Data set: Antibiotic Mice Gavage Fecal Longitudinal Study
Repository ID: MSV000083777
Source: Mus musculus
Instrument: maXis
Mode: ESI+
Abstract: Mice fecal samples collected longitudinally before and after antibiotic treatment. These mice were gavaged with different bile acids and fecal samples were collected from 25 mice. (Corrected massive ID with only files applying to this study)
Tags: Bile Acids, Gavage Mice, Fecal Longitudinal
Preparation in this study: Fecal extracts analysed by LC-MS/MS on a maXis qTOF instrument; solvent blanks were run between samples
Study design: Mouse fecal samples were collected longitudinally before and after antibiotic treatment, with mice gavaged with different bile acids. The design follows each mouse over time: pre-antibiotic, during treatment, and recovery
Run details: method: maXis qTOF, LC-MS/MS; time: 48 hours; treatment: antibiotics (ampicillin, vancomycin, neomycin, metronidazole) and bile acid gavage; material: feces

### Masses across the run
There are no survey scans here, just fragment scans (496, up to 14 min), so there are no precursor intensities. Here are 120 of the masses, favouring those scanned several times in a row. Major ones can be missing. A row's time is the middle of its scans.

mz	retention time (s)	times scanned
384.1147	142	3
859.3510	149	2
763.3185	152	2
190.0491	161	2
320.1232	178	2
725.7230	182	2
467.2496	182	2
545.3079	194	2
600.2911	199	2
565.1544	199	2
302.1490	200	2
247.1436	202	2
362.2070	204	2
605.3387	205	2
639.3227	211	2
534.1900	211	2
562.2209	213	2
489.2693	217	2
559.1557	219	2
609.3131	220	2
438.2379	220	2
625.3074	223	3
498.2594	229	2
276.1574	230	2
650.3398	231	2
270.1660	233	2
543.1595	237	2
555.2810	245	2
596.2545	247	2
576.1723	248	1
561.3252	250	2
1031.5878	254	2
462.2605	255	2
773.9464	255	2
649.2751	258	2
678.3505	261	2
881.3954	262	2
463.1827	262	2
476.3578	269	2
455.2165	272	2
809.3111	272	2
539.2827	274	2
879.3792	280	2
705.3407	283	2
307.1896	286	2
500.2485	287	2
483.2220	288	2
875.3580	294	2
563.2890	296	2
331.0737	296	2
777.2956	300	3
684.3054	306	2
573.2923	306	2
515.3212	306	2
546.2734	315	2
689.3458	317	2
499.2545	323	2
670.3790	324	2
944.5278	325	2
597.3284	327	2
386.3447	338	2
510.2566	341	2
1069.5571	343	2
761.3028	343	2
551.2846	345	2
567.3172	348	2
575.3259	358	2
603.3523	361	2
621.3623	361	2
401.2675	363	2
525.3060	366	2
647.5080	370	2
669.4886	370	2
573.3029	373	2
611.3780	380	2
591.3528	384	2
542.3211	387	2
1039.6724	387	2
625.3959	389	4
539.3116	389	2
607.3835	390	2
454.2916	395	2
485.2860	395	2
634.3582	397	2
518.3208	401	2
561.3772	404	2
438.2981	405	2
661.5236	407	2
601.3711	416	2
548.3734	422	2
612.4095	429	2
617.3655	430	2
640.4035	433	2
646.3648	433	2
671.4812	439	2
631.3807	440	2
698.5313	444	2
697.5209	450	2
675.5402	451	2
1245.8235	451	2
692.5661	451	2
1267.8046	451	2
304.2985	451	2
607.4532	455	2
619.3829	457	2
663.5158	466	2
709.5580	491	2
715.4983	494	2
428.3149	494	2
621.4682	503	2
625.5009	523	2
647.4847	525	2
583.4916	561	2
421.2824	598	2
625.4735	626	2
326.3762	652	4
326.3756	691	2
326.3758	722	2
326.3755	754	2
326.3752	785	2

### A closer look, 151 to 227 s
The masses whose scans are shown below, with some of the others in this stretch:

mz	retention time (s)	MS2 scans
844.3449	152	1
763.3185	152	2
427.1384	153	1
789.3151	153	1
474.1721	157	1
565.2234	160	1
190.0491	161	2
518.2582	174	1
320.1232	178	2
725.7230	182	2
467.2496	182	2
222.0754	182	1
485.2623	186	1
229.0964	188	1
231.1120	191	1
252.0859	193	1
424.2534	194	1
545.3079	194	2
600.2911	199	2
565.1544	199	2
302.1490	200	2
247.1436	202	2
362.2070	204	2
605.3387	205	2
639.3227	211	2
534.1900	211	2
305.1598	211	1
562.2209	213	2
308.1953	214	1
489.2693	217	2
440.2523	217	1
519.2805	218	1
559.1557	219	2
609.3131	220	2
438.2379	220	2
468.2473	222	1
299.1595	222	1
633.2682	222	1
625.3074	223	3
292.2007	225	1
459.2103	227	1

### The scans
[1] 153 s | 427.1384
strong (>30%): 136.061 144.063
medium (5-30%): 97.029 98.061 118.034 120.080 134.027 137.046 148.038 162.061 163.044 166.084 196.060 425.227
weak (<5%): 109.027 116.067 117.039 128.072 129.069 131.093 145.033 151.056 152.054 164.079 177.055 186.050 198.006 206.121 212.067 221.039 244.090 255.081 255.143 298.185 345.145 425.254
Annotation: Tentative composition C16H23N6O6S+.
Ranked candidates for C16H22N6O6S [M+H]+:
CC(=O)NC(CCSCC1OC(n2cnc3c(N)ncnc32)C(O)C1O)C(=O)O (in silico) 6%
CC(=O)N(CC1OC(n2cnc3c(N)ncnc32)C(O)C1O)C(CCS)C(=O)O 4%
other 90%

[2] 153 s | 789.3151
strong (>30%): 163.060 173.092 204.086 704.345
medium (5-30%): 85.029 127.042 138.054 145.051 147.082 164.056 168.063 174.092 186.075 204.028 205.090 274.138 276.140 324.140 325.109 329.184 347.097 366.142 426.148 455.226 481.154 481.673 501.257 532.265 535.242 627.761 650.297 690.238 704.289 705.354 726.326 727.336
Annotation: Fragments with one fitting formula: 85.029 C4H5O2+. Formula: undetermined. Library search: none.

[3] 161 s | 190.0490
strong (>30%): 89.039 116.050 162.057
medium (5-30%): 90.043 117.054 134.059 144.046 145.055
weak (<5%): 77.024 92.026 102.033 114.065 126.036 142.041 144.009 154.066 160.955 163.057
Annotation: Mass differences fit C2H2O3 to 116.050. Ion formula C10H8NO3+; adduct and structure open. A better scan would help confirm this.

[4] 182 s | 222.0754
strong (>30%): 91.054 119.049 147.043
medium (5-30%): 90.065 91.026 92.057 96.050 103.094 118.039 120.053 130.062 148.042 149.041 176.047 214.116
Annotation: Mass differences fit C2H5NO2 to 147.043. Tentatively 2-[[(E)-3-(4-hydroxyphenyl)prop-2-enoyl]amino]acetic acid, O=C(O)CNC(=O)C=Cc1ccc(O)cc1 or a related isomer (C11H11NO4, [M+H]+).
Ranked candidates for C11H11NO4 [M+H]+:
2-[[(E)-3-(4-hydroxyphenyl)prop-2-enoyl]amino]acetic acid, O=C(O)CNC(=O)C=Cc1ccc(O)cc1 42%
O=C(O)CNC(=O)C=Cc1cccc(O)c1 (in silico) 3%
other 55%

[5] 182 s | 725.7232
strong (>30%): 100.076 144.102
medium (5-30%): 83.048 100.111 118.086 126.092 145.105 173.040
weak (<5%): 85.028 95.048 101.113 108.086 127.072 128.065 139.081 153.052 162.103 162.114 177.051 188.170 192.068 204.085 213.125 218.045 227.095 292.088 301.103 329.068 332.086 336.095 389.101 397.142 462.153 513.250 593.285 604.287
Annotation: Fragments with one fitting formula: 144.102 C7H14NO2+, 126.092 C7H12NO+, 118.086 C5H12NO2+, 100.111 C6H14N+, 100.076 C5H10NO+. Formula: undetermined. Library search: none.

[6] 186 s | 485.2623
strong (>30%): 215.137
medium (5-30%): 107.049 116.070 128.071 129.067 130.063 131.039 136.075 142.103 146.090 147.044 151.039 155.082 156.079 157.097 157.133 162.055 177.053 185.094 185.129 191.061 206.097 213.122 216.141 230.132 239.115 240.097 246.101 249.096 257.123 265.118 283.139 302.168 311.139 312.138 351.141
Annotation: Fragments with one fitting formula: 128.071 C6H10NO2+, 116.070 C5H10NO2+, 107.049 C7H7O+. Formula: undetermined. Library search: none.

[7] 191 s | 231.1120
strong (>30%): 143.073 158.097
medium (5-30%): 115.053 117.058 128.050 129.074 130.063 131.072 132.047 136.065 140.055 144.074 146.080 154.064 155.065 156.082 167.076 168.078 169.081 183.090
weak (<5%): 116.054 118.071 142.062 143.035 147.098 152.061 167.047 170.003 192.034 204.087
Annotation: [M+H]+ of C13H14N2O2, probably Tetrahydroharman-3-carboxylic acid, CC1NC(C(=O)O)Cc2c1[nH]c1ccccc21. A better scan would help confirm this.
Ranked candidates for C13H14N2O2 [M+H]+:
Tetrahydroharman-3-carboxylic acid, CC1NC(C(=O)O)Cc2c1[nH]c1ccccc21 70%
CC1NCC(C(=O)O)c2c1[nH]c1ccccc21 6%
other 24%

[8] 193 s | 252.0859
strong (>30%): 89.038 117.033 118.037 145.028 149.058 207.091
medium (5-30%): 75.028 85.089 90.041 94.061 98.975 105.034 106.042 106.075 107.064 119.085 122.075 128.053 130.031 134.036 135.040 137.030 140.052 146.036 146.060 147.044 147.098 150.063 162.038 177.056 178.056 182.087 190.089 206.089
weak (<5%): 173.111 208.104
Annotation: Ion formula C12H14NO5+; adduct and structure open. A better scan would help confirm this.

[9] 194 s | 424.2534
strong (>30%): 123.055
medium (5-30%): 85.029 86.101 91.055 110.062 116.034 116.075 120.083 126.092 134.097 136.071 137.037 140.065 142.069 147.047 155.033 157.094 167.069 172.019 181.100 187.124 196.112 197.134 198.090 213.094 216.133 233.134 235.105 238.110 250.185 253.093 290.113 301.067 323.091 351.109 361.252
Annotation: Fragments with one fitting formula: 134.097 C9H12N+, 126.092 C7H12NO+, 116.034 C4H6NO3+, 91.055 C7H7+, 85.029 C4H5O2+. Formula: undetermined. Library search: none.

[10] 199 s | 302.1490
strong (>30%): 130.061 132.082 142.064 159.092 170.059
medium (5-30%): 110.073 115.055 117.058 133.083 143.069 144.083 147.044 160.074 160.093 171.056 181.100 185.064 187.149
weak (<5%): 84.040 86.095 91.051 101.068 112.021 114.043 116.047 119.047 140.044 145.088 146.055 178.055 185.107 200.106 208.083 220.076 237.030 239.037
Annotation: C16H20N3O3+; most likely C16H19N3O3 as [M+H]+. No structure assigned. Class: Carboxylic acids and derivatives.
Ranked candidates for C16H19N3O3 [M+H]+:
trp-pro, NC(Cc1c[nH]c2ccccc12)C(=O)N1CCCC1C(=O)O 15%
NC(Cc1cc2ccccc2[nH]1)C(=O)N1CCCC1C(=O)O 4%
other 81%

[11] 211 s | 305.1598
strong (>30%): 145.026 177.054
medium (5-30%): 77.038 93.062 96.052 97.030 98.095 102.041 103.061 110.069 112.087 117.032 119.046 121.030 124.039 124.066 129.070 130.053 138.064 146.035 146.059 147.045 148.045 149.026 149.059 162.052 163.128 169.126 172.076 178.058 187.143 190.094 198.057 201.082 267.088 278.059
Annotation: Fragments with one fitting formula: 77.038 C6H5+. Candidate ion formulas, none certain: C15H21N4O3+ 0.22. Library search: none.

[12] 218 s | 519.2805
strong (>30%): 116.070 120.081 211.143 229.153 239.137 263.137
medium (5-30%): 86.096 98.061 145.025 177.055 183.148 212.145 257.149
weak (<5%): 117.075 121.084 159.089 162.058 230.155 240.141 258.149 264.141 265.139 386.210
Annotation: C26H39N4O7+; most likely C26H38N4O7 as [M+H]+. No structure assigned.

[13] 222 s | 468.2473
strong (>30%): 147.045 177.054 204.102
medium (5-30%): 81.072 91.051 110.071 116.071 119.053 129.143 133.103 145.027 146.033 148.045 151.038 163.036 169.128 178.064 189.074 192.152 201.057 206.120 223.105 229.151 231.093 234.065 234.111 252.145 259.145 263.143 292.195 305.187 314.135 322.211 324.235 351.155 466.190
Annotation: C26H34N3O5+; most likely C26H33N3O5 as [M+H]+. No structure assigned.
Ranked candidates for C26H33N3O5 [M+H]+:
COc1cc(C=CC(=O)NCCCCNCCCNC(=O)C=Cc2ccc(O)cc2)ccc1O 15%
COc1cc(C=CC(=O)N(CCCN)CCCCNC(=O)C=Cc2ccc(O)cc2)ccc1O 5%
COc1cc(C=CC(=O)NCCCNCCCCNC(=O)C=Cc2ccc(O)cc2)ccc1O 4%
COc1cc(C=CC(=O)N(CCCCN)CCCNC(=O)C=Cc2ccc(O)cc2)ccc1O 4%
COc1cc(C=CC(=O)NCCCCNCCCNC(=O)C=Cc2cccc(O)c2)ccc1O (in silico) 3%
other 69%

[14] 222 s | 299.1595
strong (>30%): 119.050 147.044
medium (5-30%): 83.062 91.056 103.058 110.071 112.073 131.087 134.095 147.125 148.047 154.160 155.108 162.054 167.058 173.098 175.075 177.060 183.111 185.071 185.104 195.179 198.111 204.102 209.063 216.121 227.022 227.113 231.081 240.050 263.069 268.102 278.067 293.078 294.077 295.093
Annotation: Fragments with one fitting formula: 134.095 C9H12N+, 110.071 C5H8N3+. Formula: undetermined. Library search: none.

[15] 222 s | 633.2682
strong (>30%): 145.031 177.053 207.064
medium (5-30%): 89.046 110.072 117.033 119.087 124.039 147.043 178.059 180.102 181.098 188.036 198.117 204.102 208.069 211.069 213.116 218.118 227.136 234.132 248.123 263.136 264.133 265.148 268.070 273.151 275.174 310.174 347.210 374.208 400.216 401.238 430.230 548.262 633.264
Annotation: Tentative composition C31H41N2O12+. A better scan would help confirm this.

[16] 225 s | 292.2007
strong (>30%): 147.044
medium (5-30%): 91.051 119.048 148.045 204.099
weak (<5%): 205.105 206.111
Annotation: Candidate ion formulas, none certain: C16H26N3O2+ 0.11. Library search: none.

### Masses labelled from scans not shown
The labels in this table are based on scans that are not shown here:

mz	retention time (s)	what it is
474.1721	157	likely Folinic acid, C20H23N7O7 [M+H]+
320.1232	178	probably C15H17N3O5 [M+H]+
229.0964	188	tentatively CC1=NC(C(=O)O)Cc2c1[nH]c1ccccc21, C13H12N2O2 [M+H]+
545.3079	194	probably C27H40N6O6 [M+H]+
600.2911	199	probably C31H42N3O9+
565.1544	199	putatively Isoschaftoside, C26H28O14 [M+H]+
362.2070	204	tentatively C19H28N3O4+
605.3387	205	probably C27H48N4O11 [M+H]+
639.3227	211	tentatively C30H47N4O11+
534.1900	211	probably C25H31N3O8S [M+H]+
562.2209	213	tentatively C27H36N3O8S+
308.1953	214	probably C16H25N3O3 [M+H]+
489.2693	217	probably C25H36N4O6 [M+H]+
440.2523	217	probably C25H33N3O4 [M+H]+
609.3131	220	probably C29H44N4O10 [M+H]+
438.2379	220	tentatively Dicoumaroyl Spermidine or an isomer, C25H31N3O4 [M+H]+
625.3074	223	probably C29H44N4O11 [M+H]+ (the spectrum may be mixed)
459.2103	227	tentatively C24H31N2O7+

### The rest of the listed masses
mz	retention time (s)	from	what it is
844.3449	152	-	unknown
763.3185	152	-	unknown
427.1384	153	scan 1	tentatively C16H23N6O6S+
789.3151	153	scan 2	unknown
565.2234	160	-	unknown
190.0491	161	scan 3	probably C10H8NO3+
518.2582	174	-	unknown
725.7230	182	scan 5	unknown
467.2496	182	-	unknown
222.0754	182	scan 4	tentatively 2-[[(E)-3-(4-hydroxyphenyl)prop-2-enoyl]amino]acetic acid or an isomer, C11H11NO4 [M+H]+
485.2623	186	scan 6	unknown
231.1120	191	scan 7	likely Tetrahydroharman-3-carboxylic acid, C13H14N2O2 [M+H]+
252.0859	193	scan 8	probably C12H14NO5+
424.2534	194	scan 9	unknown
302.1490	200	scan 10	probably C16H19N3O3 [M+H]+
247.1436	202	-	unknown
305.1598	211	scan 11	unknown
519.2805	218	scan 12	probably C26H38N4O7 [M+H]+
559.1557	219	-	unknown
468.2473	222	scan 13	probably C26H33N3O5 [M+H]+
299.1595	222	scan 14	unknown
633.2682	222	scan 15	tentatively C31H41N2O12+
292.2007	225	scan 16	unknown